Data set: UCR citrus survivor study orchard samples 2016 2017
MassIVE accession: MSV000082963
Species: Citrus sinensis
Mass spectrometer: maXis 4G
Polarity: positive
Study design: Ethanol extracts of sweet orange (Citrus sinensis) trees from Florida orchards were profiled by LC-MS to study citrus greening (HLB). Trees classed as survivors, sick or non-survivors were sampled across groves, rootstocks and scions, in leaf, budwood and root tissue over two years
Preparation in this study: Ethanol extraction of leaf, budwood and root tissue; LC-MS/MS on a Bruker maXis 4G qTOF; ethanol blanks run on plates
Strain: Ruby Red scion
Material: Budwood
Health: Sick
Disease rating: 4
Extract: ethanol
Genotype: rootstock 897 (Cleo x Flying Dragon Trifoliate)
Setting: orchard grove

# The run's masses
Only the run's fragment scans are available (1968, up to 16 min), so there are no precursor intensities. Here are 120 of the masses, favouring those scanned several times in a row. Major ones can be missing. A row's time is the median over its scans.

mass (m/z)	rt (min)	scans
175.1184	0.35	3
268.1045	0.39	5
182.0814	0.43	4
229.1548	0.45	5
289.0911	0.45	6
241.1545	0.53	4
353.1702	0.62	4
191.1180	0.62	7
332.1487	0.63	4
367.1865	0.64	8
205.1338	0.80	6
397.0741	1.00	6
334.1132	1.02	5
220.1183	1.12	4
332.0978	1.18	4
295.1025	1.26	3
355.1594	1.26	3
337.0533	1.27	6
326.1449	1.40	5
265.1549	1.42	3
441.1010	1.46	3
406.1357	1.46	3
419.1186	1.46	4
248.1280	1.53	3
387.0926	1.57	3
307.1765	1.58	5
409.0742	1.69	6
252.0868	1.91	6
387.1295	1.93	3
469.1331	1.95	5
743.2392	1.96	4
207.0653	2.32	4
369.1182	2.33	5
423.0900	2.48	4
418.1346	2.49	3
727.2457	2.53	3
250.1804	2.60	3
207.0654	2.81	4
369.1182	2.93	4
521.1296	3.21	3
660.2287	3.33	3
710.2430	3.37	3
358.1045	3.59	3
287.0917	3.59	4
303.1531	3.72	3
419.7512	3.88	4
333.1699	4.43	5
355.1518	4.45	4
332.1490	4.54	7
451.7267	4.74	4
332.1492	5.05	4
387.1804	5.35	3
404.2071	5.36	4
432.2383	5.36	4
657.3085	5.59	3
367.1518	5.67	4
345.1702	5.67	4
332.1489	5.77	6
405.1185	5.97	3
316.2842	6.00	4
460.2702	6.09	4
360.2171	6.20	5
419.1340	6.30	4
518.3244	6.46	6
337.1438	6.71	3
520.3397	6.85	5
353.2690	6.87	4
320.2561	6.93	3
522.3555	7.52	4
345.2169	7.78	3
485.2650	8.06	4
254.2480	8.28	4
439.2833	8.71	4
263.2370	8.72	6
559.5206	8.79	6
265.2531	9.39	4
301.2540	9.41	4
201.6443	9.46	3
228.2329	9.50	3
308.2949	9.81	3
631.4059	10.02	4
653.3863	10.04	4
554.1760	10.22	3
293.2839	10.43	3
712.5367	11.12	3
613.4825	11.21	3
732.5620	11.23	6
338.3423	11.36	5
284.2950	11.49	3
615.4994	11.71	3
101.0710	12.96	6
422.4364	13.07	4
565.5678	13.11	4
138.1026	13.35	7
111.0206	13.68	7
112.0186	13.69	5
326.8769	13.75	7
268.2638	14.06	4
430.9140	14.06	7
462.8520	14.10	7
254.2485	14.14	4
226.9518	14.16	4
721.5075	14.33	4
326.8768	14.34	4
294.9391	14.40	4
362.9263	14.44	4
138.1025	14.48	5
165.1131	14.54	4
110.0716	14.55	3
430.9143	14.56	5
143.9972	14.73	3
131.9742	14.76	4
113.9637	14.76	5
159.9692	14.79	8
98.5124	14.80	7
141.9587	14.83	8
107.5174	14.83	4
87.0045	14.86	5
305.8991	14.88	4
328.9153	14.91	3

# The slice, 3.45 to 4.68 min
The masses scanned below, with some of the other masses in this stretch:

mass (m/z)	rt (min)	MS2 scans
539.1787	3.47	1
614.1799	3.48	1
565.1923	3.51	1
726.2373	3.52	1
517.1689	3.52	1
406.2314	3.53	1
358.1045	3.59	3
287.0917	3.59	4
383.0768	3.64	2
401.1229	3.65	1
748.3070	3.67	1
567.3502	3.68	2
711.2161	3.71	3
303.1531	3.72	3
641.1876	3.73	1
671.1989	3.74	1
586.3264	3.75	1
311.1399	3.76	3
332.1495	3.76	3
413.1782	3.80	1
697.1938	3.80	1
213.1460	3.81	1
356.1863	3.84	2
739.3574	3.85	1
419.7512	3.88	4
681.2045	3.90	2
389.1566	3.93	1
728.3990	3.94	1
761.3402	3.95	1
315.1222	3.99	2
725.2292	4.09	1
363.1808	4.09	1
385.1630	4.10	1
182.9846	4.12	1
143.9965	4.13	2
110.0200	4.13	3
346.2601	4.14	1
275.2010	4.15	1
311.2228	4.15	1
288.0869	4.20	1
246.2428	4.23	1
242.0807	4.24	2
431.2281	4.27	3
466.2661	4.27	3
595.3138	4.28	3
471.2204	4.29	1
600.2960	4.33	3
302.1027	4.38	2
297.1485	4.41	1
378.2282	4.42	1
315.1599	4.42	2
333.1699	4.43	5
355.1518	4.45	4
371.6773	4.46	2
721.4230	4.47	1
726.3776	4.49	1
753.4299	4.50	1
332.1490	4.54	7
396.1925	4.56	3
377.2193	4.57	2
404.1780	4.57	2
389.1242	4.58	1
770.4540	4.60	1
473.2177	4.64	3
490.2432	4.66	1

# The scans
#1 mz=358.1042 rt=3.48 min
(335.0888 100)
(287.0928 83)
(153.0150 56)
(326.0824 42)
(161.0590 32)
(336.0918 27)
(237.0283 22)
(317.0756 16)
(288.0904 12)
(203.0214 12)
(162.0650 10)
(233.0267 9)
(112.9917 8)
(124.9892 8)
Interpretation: Likely metal adduct ion. Estimated probability 0.55.

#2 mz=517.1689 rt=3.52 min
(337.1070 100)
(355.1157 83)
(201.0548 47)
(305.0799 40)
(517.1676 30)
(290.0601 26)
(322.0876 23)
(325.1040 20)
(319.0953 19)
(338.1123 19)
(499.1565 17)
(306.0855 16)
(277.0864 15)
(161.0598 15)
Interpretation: Composition C26H29O11+; not identified further. This scan alone may not settle the call. Estimated probability 0.94.
Assigned peaks: 517.1676 = C26H29O11+ (precursor); 337.1070 = C20H17O5+ loss of C6H12O6; 319.0953 = C20H15O4+ loss of C6H14O7; 305.0799 = C19H13O4+; 277.0864 = C18H13O3+; 201.0548 = C12H9O3+; 161.0598 = C10H9O2+

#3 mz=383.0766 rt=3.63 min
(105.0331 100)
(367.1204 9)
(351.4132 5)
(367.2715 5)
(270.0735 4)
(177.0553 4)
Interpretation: Tentative composition C20H15O8+. Estimated probability 0.58.
Assigned peaks: 177.0553 = C10H9O3+; 105.0331 = C7H5O+
Structure candidates for C20H14O8 [M+H]+, most likely first: (4,5-diacetyloxy-2-oxochromen-3-yl) benzoate, CC(=O)Oc1cccc2oc(=O)c(OC(=O)c3ccccc3)c(OC(C)=O)c12 (14%); (4,8-diacetyloxy-2-oxochromen-3-yl) benzoate, CC(=O)Oc1c(OC(=O)c2ccccc2)c(=O)oc2c(OC(C)=O)cccc12 (11%); (3,7-diacetyloxy-2-oxochromen-4-yl) benzoate, CC(=O)Oc1ccc2c(OC(=O)c3ccccc3)c(OC(C)=O)c(=O)oc2c1 (10%); (3,8-diacetyloxy-2-oxochromen-4-yl) benzoate, CC(=O)Oc1c(OC(=O)c2ccccc2)c2cccc(OC(C)=O)c2oc1=O (8%); (4,7-diacetyloxy-2-oxochromen-3-yl) benzoate, CC(=O)Oc1ccc2c(OC(C)=O)c(OC(=O)c3ccccc3)c(=O)oc2c1 (8%); not listed (49%)

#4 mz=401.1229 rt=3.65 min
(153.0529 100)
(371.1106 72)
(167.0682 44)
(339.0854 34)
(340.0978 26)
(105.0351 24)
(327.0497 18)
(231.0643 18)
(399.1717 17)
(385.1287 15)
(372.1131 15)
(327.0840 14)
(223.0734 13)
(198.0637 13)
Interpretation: Unassigned.

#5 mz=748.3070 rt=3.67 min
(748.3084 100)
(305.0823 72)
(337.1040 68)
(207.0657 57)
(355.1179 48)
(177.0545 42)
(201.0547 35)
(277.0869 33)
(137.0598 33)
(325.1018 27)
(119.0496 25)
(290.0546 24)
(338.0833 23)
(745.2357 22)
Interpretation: Candidate ion formulas, none certain: C39H46N3O12+ 0.09.

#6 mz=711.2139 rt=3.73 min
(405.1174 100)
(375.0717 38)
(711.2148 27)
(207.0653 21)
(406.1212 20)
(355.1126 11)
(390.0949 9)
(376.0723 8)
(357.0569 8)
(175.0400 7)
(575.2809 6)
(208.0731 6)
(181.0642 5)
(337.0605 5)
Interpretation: Likely formula C32H38O18 ([M+H]+, ion C32H39O18+). Estimated probability 0.79.
Assigned peaks: 711.2148 = C32H39O18+ (precursor); 405.1174 = C20H21O9+; 375.0717 = C18H15O9+; 355.1126 = C27H15O+; 337.0605 = C8H17O14+; 207.0653 = C11H11O4+; 181.0642 = C13H9O+; 175.0400 = C10H7O3+

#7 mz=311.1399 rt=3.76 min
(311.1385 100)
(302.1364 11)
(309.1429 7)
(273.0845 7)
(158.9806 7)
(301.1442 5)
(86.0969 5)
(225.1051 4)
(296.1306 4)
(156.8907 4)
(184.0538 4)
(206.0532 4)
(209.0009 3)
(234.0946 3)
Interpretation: Tentative composition C18H19N2O3+. This scan alone may not settle the call.

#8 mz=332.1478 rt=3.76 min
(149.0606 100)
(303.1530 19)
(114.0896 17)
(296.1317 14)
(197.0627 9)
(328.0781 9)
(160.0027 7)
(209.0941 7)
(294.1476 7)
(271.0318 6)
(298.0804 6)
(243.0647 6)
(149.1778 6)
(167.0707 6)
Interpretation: [M+NH4]+ of C18H18O5; best candidate, uncertain: Diethylene glycol dibenzoate, O=C(OCCOCCOC(=O)c1ccccc1)c1ccccc1. This scan alone may not settle the call. Estimated probability 0.62.
Assigned peaks: 243.0647 = C14H11O4+ loss of C4H11NO; 167.0707 = C9H11O3+ loss of C9H11NO2; 149.0606 = C9H9O2+ loss of C9H13NO3
Structure candidates for C18H18O5 [M+NH4]+, most likely first: Diethylene glycol dibenzoate, O=C(OCCOCCOC(=O)c1ccccc1)c1ccccc1 (62%); not listed (38%)

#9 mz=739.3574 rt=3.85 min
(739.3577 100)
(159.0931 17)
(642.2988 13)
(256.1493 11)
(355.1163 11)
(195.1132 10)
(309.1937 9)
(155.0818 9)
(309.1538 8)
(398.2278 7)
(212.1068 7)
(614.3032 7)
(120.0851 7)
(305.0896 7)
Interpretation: Tentative composition C39H47N8O7+. This scan alone may not settle the call. Estimated probability 0.75.
Assigned peaks: 739.3577 = C39H47N8O7+ (precursor); 614.3032 = C37H38N6O3+•; 398.2278 = C19H32N3O6+; 212.1068 = C14H14NO+; 195.1132 = C10H15N2O2+; 155.0818 = C7H11N2O2+

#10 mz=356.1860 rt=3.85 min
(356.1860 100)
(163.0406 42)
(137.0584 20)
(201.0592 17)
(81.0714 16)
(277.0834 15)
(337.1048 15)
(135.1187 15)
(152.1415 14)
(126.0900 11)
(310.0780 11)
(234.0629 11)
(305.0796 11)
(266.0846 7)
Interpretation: Tentative composition C21H26NO4+.

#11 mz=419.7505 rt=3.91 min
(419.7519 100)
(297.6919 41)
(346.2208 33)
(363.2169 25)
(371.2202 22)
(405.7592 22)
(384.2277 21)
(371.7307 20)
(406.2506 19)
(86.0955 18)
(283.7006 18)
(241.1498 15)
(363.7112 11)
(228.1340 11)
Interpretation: Not annotated.

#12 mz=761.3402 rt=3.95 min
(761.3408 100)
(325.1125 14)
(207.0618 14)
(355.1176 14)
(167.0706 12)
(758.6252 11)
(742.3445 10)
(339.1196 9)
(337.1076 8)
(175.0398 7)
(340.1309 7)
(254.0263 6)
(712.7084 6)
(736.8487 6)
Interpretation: Tentative composition C39H46N8NaO7+. This ion alone may not settle the call. Estimated probability 0.62.
Assigned peaks: 761.3408 = C39H46N8NaO7+ (precursor); 175.0398 = C10H7O3+; 167.0706 = C9H11O3+

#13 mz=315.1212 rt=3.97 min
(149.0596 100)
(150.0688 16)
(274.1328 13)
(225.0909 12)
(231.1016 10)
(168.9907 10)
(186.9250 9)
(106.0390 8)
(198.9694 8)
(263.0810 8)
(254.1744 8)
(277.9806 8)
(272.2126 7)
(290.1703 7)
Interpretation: Tentatively Diethylene glycol dibenzoate, O=C(OCCOCCOC(=O)c1ccccc1)c1ccccc1 or a related isomer (C18H18O5, [M+H]+). This scan alone may not settle the call. Estimated probability 0.66.
Assigned peaks: 231.1016 = C14H15O3+ loss of C4H4O2; 225.0909 = C15H13O2+ loss of C3H6O3; 149.0596 = C9H9O2+ loss of C9H10O3
Structure candidates for C18H18O5 [M+H]+, most likely first: Diethylene glycol dibenzoate, O=C(OCCOCCOC(=O)c1ccccc1)c1ccccc1 (42%); not listed (58%)

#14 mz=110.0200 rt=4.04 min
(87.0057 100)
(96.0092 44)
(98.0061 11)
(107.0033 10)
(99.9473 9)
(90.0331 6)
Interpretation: Likely inorganic or metal-containing ion. This scan alone may not settle the call. Estimated probability 0.90.

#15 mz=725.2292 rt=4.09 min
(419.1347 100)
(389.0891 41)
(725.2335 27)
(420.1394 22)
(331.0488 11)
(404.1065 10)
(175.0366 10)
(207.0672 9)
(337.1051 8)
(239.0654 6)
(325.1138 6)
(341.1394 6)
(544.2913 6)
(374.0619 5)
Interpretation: Likely formula C33H40O18 ([M+H]+, ion C33H41O18+). This scan alone may not settle the call. Estimated probability 0.74.
Assigned peaks: 725.2335 = C33H41O18+ (precursor); 419.1347 = C21H23O9+; 341.1394 = C20H21O5+; 325.1138 = C12H21O10+
Structure candidates for C33H40O18 [M+H]+, most likely first: Natsudaidain 3-(4-O-3-hydroxy-3-methylglutaroylglucoside), COc1ccc(-c2oc3c(OC)c(OC)c(OC)c(OC)c3c(=O)c2OC2OC(CO)C(OC(=O)CC(C)(O)CC(=O)O)C(O)C2O)cc1OC (15%); COc1ccc(-c2oc3c(OC)c(OC)c(OC)c(OC)c3c(=O)c2OC2OC(COC(=O)CC(C)(O)CC(=O)O)C(O)C(O)C2O)cc1OC (6%); not listed (79%)

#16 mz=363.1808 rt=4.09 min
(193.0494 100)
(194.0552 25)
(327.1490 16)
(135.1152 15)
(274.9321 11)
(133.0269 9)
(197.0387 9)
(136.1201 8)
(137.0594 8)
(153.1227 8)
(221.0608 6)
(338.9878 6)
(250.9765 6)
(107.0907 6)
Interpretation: Likely formula C20H26O6 ([M+H]+, ion C20H27O6+). Estimated probability 0.85. Likely class: Coumarins and derivatives.
Assigned peaks: 193.0494 = C10H9O4+ loss of C10H18O2; 137.0594 = C8H9O2+
Structure candidates for C20H26O6 [M+H]+, most likely first: COc1c(OCC=C(C)CCC(O)C(C)(C)O)ccc2ccc(=O)oc12 (8%); COc1cc2ccc(=O)oc2cc1OCC=C(C)CCC(O)C(C)(C)O (4%); not listed (88%)

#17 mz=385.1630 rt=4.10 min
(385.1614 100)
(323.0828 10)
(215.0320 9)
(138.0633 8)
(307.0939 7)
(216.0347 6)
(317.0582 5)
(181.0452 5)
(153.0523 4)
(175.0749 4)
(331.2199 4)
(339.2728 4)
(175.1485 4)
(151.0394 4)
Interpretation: Appears at about the same time as scan 16, and together they fit one molecule, C20H26O6, as [M+H]+ there and [M+Na]+ here. The ion is then C20H26NaO6+.

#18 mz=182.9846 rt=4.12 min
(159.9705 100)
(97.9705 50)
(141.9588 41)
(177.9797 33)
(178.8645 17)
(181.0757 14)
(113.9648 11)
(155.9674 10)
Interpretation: Likely inorganic or metal-containing ion. Estimated probability 0.80.

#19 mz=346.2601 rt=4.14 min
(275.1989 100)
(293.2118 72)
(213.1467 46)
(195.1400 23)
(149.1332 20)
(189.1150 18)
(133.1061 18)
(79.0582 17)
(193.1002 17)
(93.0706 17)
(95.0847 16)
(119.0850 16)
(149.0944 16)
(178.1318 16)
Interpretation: Tentative composition C18H36NO5+. This scan alone may not settle the call.

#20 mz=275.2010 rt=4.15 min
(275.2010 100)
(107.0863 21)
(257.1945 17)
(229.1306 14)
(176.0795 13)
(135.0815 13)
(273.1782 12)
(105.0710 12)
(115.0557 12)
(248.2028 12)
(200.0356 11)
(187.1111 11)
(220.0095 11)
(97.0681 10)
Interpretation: [M+H]+ of C18H26O2; best candidate, uncertain: Nandrolone, CC12CCC3C4CCC(=O)C=C4CCC3C1CCC2O.

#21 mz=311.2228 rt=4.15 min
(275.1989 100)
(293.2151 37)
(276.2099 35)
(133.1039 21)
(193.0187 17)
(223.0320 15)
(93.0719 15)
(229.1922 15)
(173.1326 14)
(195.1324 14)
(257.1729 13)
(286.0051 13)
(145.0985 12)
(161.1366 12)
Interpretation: Tentative composition C18H31O4+. This scan alone may not settle the call. Much of the strong signal is not assigned to this ion.

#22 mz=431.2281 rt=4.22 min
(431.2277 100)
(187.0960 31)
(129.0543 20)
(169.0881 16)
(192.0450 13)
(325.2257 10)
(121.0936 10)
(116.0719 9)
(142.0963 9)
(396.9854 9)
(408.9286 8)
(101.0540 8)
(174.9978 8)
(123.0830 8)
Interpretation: Tentative composition C21H35O9+.

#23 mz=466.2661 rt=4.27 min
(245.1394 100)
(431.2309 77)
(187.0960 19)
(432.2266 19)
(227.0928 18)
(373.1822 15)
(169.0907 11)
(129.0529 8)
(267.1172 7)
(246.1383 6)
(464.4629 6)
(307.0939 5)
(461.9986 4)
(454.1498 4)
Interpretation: Composition C21H40NO10+; not identified further. This scan alone may not settle the call.

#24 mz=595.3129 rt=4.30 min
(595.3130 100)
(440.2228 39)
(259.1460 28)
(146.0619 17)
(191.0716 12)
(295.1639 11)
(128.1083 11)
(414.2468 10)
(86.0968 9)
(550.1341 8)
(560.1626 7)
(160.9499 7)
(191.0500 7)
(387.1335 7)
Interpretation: Small ions: 86.0968 C5H12N+.

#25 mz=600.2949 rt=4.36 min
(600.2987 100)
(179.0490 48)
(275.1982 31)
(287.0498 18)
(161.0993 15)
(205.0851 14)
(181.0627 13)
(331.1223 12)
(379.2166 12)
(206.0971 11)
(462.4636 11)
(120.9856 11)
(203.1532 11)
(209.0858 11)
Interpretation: Likely formula C28H45N3O9S ([M+H]+, ion C28H46N3O9S+). This scan alone may not settle the call. Estimated probability 0.72.
Assigned peaks: 600.2987 = C28H46N3O9S+ (precursor); 379.2166 = C18H35O6S+; 331.1223 = C15H23O6S+; 206.0971 = C15H12N+; 181.0627 = C11H7N3+•; 161.0993 = C8H17OS+

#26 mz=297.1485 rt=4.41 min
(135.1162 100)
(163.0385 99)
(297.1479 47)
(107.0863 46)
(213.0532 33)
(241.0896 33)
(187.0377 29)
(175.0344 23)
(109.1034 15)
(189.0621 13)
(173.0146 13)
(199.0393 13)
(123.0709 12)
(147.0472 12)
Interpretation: Likely formula C19H20O3 ([M+H]+, ion C19H21O3+). Estimated probability 0.78.
Assigned peaks: 297.1479 = C19H21O3+ (precursor); 199.0393 = C12H7O3+ loss of C7H14; 163.0385 = C9H7O3+ loss of C10H14; 135.1162 = C10H15+ loss of C9H6O3; 107.0863 = C8H11+ loss of C11H10O3
Structure candidates for C19H22O4 [M+H-H2O]+, most likely first: Anisocoumarin h, CC(C)=CC(O)CC(C)=CCOc1ccc2ccc(=O)oc2c1 (8%); 7-(4-hydroxy-3,7-dimethylocta-2,6-dienoxy)chromen-2-one, CC(C)=CCC(O)C(C)=CCOc1ccc2ccc(=O)oc2c1 (5%); C=C(C)C(O)CCC(C)=CCOc1ccc2ccc(=O)oc2c1 (5%); 7-(8-hydroxy-3,7-dimethylocta-2,6-dienoxy)chromen-2-one, CC(=CCCC(C)=CCOc1ccc2ccc(=O)oc2c1)CO (3%); not listed (79%)

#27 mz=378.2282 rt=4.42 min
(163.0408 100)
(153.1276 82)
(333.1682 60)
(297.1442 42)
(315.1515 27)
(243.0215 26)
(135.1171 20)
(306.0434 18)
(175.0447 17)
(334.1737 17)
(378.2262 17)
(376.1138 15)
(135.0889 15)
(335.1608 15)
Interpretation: Tentative composition C21H32NO5+.

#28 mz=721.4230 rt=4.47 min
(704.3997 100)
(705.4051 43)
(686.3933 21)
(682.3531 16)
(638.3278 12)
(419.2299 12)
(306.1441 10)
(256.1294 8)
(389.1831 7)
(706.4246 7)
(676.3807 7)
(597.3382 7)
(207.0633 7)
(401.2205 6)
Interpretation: Tentative composition C34H57N8O9+. This ion alone may not settle the call. Estimated probability 0.62.
Assigned peaks: 704.3997 = C34H54N7O9+ loss of NH3; 306.1441 = C15H20N3O4+; 256.1294 = C11H18N3O4+; 207.0633 = C7H7N6O2+

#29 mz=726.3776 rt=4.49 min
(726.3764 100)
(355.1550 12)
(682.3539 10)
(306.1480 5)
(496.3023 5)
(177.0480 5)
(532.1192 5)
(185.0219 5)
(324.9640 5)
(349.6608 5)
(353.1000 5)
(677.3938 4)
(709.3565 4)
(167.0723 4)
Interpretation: Tentative composition C34H53N7NaO9+. This scan alone may not settle the call. Estimated probability 0.79.
Assigned peaks: 726.3764 = C34H53N7NaO9+ (precursor); 709.3565 = C34H50N6NaO9+ loss of NH3; 185.0219 = C9H6NaO3+; 177.0480 = C3H10N2NaO5+; 167.0723 = C12H9N+•

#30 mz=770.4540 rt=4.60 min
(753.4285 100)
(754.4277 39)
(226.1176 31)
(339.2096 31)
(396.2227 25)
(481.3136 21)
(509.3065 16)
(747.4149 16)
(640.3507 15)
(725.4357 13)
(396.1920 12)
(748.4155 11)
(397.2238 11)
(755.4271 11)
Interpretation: Precursor loses NH3 to 753.4285.

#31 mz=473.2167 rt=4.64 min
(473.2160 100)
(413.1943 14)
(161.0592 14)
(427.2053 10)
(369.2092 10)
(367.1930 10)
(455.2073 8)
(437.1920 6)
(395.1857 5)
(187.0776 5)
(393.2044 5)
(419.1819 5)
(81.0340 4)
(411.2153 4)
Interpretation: Composition C26H33O8+; not identified further.

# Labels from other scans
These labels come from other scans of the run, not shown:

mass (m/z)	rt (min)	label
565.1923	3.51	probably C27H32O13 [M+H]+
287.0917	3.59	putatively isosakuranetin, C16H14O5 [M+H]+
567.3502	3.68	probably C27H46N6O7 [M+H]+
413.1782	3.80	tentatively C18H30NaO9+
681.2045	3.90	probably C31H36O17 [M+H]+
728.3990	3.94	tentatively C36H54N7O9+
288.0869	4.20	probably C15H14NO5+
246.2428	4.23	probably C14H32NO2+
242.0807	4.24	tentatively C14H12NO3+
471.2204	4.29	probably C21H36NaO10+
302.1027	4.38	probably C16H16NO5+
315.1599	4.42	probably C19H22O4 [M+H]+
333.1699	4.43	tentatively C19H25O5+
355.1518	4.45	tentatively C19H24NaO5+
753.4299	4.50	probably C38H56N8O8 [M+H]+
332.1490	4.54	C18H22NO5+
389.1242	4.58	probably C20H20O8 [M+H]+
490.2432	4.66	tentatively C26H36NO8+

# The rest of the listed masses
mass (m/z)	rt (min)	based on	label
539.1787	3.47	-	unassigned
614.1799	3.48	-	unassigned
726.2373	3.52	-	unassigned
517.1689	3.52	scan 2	probably C26H29O11+
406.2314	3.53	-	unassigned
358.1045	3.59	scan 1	probably a metal adduct ion
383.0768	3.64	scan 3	tentatively C20H15O8+
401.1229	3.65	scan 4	unassigned
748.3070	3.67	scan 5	unassigned
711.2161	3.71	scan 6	probably C32H38O18 [M+H]+
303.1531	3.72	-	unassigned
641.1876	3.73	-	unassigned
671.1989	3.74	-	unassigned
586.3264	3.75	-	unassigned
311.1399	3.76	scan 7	tentatively C18H19N2O3+
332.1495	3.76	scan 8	tentatively Diethylene glycol dibenzoate, C18H18O5 [M+NH4]+, usually a lab contaminant
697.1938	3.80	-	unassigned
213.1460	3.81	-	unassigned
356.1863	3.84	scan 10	tentatively C21H26NO4+
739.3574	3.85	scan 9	tentatively C39H47N8O7+
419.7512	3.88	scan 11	unassigned
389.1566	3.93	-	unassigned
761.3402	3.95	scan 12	tentatively C39H46N8NaO7+
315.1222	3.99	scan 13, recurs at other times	tentatively Diethylene glycol dibenzoate or an isomer, C18H18O5 [M+H]+, usually a lab contaminant (perhaps background, or a peak's tail)
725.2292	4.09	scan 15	probably C33H40O18 [M+H]+
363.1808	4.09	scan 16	probably C20H26O6 [M+H]+
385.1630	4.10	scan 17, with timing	probably [M+Na]+ of the molecule that gives 363.1808 (C20H26O6)
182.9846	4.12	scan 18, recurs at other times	probably an inorganic or metal-containing ion (perhaps background, or a peak's tail)
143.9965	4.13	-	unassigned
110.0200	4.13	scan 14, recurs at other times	probably an inorganic or metal-containing ion (perhaps background, or a peak's tail)
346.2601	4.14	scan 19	tentatively C18H36NO5+
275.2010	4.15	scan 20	tentatively Nandrolone, C18H26O2 [M+H]+
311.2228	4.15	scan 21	tentatively C18H31O4+ (the spectrum may be mixed)
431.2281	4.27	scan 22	tentatively C21H35O9+
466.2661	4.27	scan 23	probably C21H40NO10+
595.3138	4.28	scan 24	unassigned
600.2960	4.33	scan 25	probably C28H45N3O9S [M+H]+
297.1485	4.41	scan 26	probably C19H20O3 [M+H]+
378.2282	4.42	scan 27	tentatively C21H32NO5+
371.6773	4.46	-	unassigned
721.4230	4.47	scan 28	tentatively C34H57N8O9+
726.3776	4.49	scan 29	tentatively C34H53N7NaO9+
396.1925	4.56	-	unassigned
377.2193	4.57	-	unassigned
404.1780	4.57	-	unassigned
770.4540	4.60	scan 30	unassigned
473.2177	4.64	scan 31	probably C26H33O8+

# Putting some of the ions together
- At 4.09 min, 2 masses probably come from one molecule, C20H26O6: 363.1808 [M+H]+ and 385.1630 [M+Na]+.